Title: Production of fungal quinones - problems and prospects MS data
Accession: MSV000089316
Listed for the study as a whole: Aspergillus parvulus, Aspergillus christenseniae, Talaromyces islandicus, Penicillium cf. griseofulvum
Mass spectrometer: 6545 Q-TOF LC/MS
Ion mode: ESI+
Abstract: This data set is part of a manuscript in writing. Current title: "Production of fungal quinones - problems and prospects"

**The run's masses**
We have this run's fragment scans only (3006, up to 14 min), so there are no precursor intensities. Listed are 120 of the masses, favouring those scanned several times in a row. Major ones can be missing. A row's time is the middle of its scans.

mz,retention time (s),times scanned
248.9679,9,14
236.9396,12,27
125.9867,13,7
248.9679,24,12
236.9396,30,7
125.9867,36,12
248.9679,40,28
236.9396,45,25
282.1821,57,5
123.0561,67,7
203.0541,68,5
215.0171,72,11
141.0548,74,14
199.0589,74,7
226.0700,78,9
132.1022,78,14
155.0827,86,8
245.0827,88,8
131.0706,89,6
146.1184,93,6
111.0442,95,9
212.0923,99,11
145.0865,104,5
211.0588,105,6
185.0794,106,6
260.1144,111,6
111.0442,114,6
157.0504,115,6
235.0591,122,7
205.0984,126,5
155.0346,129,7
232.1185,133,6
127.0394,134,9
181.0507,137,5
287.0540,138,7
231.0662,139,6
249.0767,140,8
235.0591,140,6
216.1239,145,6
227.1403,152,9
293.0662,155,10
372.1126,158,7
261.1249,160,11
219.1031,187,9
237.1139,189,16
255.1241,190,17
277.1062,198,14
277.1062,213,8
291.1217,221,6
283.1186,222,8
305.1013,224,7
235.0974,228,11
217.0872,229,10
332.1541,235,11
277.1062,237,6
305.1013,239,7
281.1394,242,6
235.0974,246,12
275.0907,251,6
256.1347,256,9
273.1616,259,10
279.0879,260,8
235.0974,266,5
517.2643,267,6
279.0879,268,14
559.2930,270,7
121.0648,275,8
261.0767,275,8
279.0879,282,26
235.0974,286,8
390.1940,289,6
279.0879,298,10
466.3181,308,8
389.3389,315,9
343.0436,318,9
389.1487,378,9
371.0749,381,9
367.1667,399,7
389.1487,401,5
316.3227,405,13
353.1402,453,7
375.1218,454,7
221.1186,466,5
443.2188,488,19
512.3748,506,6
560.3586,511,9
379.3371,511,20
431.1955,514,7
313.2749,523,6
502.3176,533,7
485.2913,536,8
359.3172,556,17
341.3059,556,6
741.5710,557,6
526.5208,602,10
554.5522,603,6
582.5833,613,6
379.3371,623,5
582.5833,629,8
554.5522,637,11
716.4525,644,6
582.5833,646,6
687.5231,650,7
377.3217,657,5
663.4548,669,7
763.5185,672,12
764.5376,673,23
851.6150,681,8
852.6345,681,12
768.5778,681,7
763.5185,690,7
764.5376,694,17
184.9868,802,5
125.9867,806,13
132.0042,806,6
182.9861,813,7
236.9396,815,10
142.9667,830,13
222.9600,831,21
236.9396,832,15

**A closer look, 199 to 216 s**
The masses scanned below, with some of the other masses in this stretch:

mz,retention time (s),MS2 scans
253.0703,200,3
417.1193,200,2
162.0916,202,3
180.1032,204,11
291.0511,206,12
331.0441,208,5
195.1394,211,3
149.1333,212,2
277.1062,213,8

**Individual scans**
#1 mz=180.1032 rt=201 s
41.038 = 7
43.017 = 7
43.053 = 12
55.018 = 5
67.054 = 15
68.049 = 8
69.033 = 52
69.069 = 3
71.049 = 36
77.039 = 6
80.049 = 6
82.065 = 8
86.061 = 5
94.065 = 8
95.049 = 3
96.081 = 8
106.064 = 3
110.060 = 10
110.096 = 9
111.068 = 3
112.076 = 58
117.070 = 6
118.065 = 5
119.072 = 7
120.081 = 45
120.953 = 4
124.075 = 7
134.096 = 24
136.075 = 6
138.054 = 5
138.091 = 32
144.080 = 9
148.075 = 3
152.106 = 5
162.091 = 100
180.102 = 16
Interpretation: Likely formula C10H13NO2 ([M+H]+, ion C10H14NO2+). Estimated probability 0.92.
Assigned peaks:
  m/z 180.102 C10H14NO2+ precursor
  m/z 162.091 C10H12NO+
  m/z 152.106 C9H14NO+
  m/z 144.080 C10H10N+
  m/z 138.091 C8H12NO+
  m/z 138.054 C7H8NO2+
  m/z 136.075 C8H10NO+
  m/z 134.096 C9H12N+
  m/z 124.075 C7H10NO+
  m/z 120.081 C8H10N+
  m/z 118.065 C8H8N+
  m/z 117.070 C9H9+
  m/z 112.076 C6H10NO+
  m/z 110.096 C7H12N+
  m/z 110.060 C6H8NO+
  m/z 96.081 C6H10N+
  m/z 94.065 C6H8N+
  m/z 86.061 C4H8NO+
  m/z 82.065 C5H8N+
  m/z 80.049 C5H6N+
  m/z 77.039 C6H5+
  m/z 71.049 C4H7O+
  m/z 69.033 C4H5O+
  m/z 68.049 C4H6N+
  m/z 67.054 C5H7+
  m/z 55.018 C3H3O+
  m/z 43.053 C3H7+
  m/z 43.017 C2H3O+
  m/z 41.038 C3H5+

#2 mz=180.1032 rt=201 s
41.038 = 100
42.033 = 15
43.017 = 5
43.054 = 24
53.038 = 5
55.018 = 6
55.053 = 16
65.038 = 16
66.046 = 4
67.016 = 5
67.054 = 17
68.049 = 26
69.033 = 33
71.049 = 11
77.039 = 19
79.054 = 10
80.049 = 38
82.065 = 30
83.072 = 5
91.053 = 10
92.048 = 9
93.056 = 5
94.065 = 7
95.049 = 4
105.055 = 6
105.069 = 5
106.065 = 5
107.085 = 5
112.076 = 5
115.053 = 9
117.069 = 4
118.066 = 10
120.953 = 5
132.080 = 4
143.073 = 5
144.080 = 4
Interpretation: Likely formula C10H13NO2 ([M+H]+, ion C10H14NO2+). Estimated probability 0.84.
Assigned peaks:
  m/z 115.053 C9H7+
  m/z 112.076 C6H10NO+
  m/z 107.085 C8H11+
  m/z 106.065 C7H8N+
  m/z 105.069 C8H9+
  m/z 94.065 C6H8N+
  m/z 92.048 C6H6N+
  m/z 91.053 C7H7+
  m/z 82.065 C5H8N+
  m/z 80.049 C5H6N+
  m/z 79.054 C6H7+
  m/z 77.039 C6H5+
  m/z 71.049 C4H7O+
  m/z 69.033 C4H5O+
  m/z 68.049 C4H6N+
  m/z 67.054 C5H7+
  m/z 65.038 C5H5+
  m/z 55.053 C4H7+
  m/z 55.018 C3H3O+
  m/z 53.038 C4H5+
  m/z 43.054 C3H7+
  m/z 43.017 C2H3O+
  m/z 42.033 C2H4N+
  m/z 41.038 C3H5+

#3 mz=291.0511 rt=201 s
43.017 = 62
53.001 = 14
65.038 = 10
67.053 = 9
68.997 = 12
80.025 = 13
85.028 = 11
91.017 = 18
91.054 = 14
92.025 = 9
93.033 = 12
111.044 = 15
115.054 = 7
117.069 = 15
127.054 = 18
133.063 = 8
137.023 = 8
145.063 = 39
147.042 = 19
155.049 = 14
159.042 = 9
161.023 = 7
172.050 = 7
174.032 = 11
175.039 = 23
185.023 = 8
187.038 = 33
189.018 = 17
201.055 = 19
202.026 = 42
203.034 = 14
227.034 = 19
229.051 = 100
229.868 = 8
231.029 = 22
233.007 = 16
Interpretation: Likely formula C14H10O7 ([M+H]+, ion C14H11O7+). Estimated probability 0.76.
Assigned peaks:
  m/z 231.029 C12H7O5+
  m/z 227.034 C13H7O4+
  m/z 203.034 C11H7O4+
  m/z 202.026 C11H6O4+•
  m/z 201.055 C12H9O3+
  m/z 187.038 C11H7O3+
  m/z 175.039 C10H7O3+
  m/z 161.023 C9H5O3+
  m/z 155.049 C11H7O+
  m/z 147.042 C9H7O2+
  m/z 145.063 C10H9O+
  m/z 137.023 C7H5O3+
  m/z 127.054 C10H7+
  m/z 115.054 C9H7+
  m/z 111.044 C6H7O2+
  m/z 93.033 C6H5O+
  m/z 91.054 C7H7+
  m/z 85.028 C4H5O2+
  m/z 80.025 C5H4O+•
  m/z 68.997 C3HO2+
  m/z 65.038 C5H5+
  m/z 53.001 C3HO+
  m/z 43.017 C2H3O+

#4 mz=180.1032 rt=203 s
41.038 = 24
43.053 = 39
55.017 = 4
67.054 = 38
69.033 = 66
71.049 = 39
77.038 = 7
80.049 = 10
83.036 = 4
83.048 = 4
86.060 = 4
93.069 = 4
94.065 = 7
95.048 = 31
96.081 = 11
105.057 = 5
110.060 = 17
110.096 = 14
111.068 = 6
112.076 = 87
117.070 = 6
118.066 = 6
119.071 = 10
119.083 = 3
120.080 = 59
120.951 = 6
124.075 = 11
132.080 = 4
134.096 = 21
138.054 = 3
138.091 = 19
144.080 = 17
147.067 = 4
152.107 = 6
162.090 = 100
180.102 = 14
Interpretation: Likely formula C10H13NO2 ([M+H]+, ion C10H14NO2+). Estimated probability 0.91.
Assigned peaks:
  m/z 180.102 C10H14NO2+ precursor
  m/z 162.090 C10H12NO+
  m/z 152.107 C9H14NO+
  m/z 144.080 C10H10N+
  m/z 138.091 C8H12NO+
  m/z 134.096 C9H12N+
  m/z 124.075 C7H10NO+
  m/z 120.080 C8H10N+
  m/z 119.071 C8H9N+•
  m/z 117.070 C9H9+
  m/z 112.076 C6H10NO+
  m/z 110.096 C7H12N+
  m/z 110.060 C6H8NO+
  m/z 96.081 C6H10N+
  m/z 95.048 C6H7O+
  m/z 94.065 C6H8N+
  m/z 80.049 C5H6N+
  m/z 77.038 C6H5+
  m/z 71.049 C4H7O+
  m/z 69.033 C4H5O+
  m/z 67.054 C5H7+
  m/z 43.053 C3H7+
  m/z 41.038 C3H5+

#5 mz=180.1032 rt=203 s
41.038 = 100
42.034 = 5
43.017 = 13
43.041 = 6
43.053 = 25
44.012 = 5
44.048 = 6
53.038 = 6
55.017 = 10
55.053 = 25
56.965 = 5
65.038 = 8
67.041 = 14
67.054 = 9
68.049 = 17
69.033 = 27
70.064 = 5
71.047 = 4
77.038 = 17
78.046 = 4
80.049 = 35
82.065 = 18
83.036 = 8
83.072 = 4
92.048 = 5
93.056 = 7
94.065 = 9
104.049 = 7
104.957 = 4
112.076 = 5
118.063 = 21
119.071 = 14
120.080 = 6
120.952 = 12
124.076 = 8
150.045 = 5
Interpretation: Likely formula C10H13NO2 ([M+H]+, ion C10H14NO2+). Estimated probability 0.83.
Assigned peaks:
  m/z 124.076 C7H10NO+
  m/z 120.080 C8H10N+
  m/z 119.071 C8H9N+•
  m/z 112.076 C6H10NO+
  m/z 104.049 C7H6N+
  m/z 94.065 C6H8N+
  m/z 92.048 C6H6N+
  m/z 82.065 C5H8N+
  m/z 80.049 C5H6N+
  m/z 77.038 C6H5+
  m/z 70.064 C4H8N+
  m/z 69.033 C4H5O+
  m/z 68.049 C4H6N+
  m/z 67.054 C5H7+
  m/z 65.038 C5H5+
  m/z 55.053 C4H7+
  m/z 55.017 C3H3O+
  m/z 53.038 C4H5+
  m/z 43.053 C3H7+
  m/z 43.017 C2H3O+
  m/z 42.034 C2H4N+
  m/z 41.038 C3H5+

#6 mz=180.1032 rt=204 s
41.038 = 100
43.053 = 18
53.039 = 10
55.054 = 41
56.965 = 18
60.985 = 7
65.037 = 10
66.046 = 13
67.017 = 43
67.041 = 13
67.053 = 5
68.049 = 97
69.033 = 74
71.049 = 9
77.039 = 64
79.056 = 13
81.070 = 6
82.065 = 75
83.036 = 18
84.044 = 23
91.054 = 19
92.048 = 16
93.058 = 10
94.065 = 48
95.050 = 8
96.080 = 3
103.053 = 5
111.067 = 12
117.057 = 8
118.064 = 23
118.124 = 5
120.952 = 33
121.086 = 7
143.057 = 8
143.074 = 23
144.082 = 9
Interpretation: Likely formula C10H13NO2 ([M+H]+, ion C10H14NO2+). Estimated probability 0.81.
Assigned peaks:
  m/z 118.064 C8H8N+
  m/z 103.053 C8H7+
  m/z 95.050 C6H7O+
  m/z 94.065 C6H8N+
  m/z 92.048 C6H6N+
  m/z 91.054 C7H7+
  m/z 84.044 C4H6NO+
  m/z 82.065 C5H8N+
  m/z 81.070 C6H9+
  m/z 77.039 C6H5+
  m/z 71.049 C4H7O+
  m/z 69.033 C4H5O+
  m/z 68.049 C4H6N+
  m/z 67.053 C5H7+
  m/z 67.017 C4H3O+
  m/z 55.054 C4H7+
  m/z 53.039 C4H5+
  m/z 43.053 C3H7+
  m/z 41.038 C3H5+

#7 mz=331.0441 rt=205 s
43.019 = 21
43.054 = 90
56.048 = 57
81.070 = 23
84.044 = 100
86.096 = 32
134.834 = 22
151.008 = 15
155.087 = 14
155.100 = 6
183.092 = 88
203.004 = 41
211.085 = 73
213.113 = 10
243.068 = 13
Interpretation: Small ions: 86.096 C5H12N+, 84.044 C4H6NO+, 81.070 C6H9+, 56.048 C3H6N+, 43.054 C3H7+, 43.019 C2H3O+. No formula scored well. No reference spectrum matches.

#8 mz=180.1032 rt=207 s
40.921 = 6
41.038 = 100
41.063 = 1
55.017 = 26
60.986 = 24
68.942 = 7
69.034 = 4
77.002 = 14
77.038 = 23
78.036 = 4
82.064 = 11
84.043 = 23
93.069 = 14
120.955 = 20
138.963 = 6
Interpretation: Likely formula C10H13NO2 ([M+H]+, ion C10H14NO2+). Estimated probability 0.78.
Assigned peaks:
  m/z 93.069 C7H9+
  m/z 84.043 C4H6NO+
  m/z 77.038 C6H5+
  m/z 69.034 C4H5O+
  m/z 55.017 C3H3O+
  m/z 41.038 C3H5+

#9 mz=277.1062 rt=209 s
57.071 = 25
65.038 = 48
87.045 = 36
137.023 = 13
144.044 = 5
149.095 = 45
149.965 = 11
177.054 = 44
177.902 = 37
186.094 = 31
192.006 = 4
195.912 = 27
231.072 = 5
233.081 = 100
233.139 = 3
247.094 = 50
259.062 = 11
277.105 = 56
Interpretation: Precursor loses CH2O to 247.094. Small ions: 87.045 C4H7O2+, 65.038 C5H5+, 57.071 C4H9+. No formula scored well. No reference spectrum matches.

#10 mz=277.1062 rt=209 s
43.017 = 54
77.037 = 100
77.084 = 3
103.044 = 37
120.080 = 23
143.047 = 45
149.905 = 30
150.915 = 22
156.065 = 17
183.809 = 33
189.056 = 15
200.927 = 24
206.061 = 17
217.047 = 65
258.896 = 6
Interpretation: Small ions: 156.065 C7H10NO3+, 120.080 C8H10N+, 43.017 C2H3O+. No formula scored well. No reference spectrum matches.

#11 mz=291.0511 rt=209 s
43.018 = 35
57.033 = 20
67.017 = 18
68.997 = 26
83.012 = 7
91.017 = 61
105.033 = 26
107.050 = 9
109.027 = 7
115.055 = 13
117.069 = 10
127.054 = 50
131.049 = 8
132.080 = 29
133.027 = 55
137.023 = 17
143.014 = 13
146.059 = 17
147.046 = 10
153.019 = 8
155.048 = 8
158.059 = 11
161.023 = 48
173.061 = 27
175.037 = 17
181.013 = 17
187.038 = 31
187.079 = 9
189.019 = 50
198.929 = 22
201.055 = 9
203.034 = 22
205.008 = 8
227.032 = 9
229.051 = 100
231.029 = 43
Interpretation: Best ion formula, uncertain: C14H11O7+. Estimated probability 0.86.
Assigned peaks:
  m/z 231.029 C12H7O5+
  m/z 227.032 C13H7O4+
  m/z 203.034 C11H7O4+
  m/z 187.038 C11H7O3+
  m/z 181.013 C8H5O5+
  m/z 161.023 C9H5O3+
  m/z 155.048 C11H7O+
  m/z 153.019 C7H5O4+
  m/z 137.023 C7H5O3+
  m/z 133.027 C8H5O2+
  m/z 131.049 C9H7O+
  m/z 127.054 C10H7+
  m/z 115.055 C9H7+
  m/z 109.027 C6H5O2+
  m/z 105.033 C7H5O+
  m/z 83.012 C4H3O2+
  m/z 68.997 C3HO2+
  m/z 67.017 C4H3O+
  m/z 57.033 C3H5O+
  m/z 43.018 C2H3O+
Possible structures for C14H10O7 [M+H]+ (probability):
  O=C(O)CC1Oc2c(occc2=O)-c2c1ccc(O)c2O, p=22%
  not listed, p=78%

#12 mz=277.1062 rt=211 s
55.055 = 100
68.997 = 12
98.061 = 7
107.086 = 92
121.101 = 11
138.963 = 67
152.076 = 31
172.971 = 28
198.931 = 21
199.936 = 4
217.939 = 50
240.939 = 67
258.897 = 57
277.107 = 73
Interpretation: Small ions: 121.101 C9H13+, 107.086 C8H11+, 55.055 C4H7+. No formula scored well. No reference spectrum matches.

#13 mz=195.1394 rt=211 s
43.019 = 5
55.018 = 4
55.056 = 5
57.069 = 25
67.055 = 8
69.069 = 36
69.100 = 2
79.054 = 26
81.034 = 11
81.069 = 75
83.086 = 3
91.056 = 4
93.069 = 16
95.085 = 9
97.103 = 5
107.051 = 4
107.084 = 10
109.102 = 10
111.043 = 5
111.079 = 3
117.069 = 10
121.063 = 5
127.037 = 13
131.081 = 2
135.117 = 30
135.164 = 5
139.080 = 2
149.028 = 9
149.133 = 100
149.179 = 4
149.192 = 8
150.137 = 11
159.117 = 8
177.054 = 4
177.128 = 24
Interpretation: The ion is C12H19O2+. Estimated probability 1.00.
Assigned peaks:
  m/z 177.128 C12H17O+
  m/z 159.117 C12H15+
  m/z 149.133 C11H17+
  m/z 135.117 C10H15+
  m/z 121.063 C8H9O+
  m/z 117.069 C9H9+
  m/z 111.043 C6H7O2+
  m/z 95.085 C7H11+
  m/z 93.069 C7H9+
  m/z 81.069 C6H9+
  m/z 81.034 C5H5O+
  m/z 79.054 C6H7+
  m/z 69.069 C5H9+
  m/z 67.055 C5H7+
  m/z 57.069 C4H9+
  m/z 55.018 C3H3O+

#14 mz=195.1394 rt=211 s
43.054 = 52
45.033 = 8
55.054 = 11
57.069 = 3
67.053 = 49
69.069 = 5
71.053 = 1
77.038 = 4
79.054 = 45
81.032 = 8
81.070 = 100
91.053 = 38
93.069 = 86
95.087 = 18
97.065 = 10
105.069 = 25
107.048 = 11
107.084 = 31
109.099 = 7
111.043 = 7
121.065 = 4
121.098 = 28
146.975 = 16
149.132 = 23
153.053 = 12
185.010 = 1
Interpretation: Likely formula C12H18O2 ([M+H]+, ion C12H19O2+). Estimated probability 0.78.
Assigned peaks:
  m/z 149.132 C11H17+
  m/z 111.043 C6H7O2+
  m/z 105.069 C8H9+
  m/z 97.065 C6H9O+
  m/z 93.069 C7H9+
  m/z 91.053 C7H7+
  m/z 81.070 C6H9+
  m/z 81.032 C5H5O+
  m/z 79.054 C6H7+
  m/z 69.069 C5H9+
  m/z 67.053 C5H7+
  m/z 55.054 C4H7+
  m/z 45.033 C2H5O+
  m/z 43.054 C3H7+

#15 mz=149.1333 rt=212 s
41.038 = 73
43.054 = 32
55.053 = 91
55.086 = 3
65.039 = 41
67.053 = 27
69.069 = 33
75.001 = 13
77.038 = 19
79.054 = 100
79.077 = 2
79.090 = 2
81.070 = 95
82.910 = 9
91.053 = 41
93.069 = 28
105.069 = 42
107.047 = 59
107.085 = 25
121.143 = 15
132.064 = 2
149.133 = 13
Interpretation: The ion is C11H17+. Estimated probability 0.99.
Assigned peaks:
  m/z 149.133 C11H17+ precursor
  m/z 107.085 C8H11+
  m/z 105.069 C8H9+
  m/z 93.069 C7H9+
  m/z 91.053 C7H7+
  m/z 81.070 C6H9+
  m/z 79.054 C6H7+
  m/z 77.038 C6H5+
  m/z 69.069 C5H9+
  m/z 67.053 C5H7+
  m/z 65.039 C5H5+
  m/z 55.053 C4H7+
  m/z 43.054 C3H7+
  m/z 41.038 C3H5+

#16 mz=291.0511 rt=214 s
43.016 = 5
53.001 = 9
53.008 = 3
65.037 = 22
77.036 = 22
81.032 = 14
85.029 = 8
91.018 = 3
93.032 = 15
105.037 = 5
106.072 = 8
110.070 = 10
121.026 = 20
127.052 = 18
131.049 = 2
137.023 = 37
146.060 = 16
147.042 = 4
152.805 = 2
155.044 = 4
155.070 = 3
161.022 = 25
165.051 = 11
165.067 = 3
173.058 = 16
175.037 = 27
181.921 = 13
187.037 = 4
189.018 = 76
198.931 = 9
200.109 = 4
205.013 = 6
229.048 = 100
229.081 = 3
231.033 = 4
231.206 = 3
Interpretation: Best ion formula, uncertain: C14H11O7+. Estimated probability 0.80.
Assigned peaks:
  m/z 229.048 C13H9O4+
  m/z 187.037 C11H7O3+
  m/z 173.058 C11H9O2+
  m/z 161.022 C9H5O3+
  m/z 137.023 C7H5O3+
  m/z 93.032 C6H5O+
  m/z 85.029 C4H5O2+
  m/z 81.032 C5H5O+
  m/z 65.037 C5H5+
Possible structures for C14H10O7 [M+H]+ (probability):
  (3,4-dihydroxybenzoyl) 3,4-dihydroxybenzoate, O=C(OC(=O)c1ccc(O)c(O)c1)c1ccc(O)c(O)c1, p=5%
  4-(4-carboxy-2-hydroxyphenoxy)-3-hydroxybenzoic acid, O=C(O)c1ccc(Oc2ccc(C(=O)O)cc2O)c(O)c1, p=4%
  (2,5-dihydroxybenzoyl) 2,5-dihydroxybenzoate, O=C(OC(=O)c1cc(O)ccc1O)c1cc(O)ccc1O, p=4%
  not listed, p=87%

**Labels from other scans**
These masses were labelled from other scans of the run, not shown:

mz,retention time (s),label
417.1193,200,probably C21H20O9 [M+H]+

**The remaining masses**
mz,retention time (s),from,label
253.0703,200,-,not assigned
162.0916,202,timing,probably [M+H-H2O]+ of the molecule that gives 180.1032 (C10H13NO2)
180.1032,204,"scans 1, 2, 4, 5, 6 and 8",probably C10H13NO2 [M+H]+
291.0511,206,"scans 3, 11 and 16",probably C14H10O7 [M+H]+
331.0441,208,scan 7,not assigned
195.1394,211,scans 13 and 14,probably C12H18O2 [M+H]+
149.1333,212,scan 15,C11H17+
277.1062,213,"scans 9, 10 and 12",not assigned

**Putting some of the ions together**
- At 204 s, 2 masses probably come from one molecule, C10H13NO2: 180.1032 [M+H]+ and 162.0916 [M+H-H2O]+.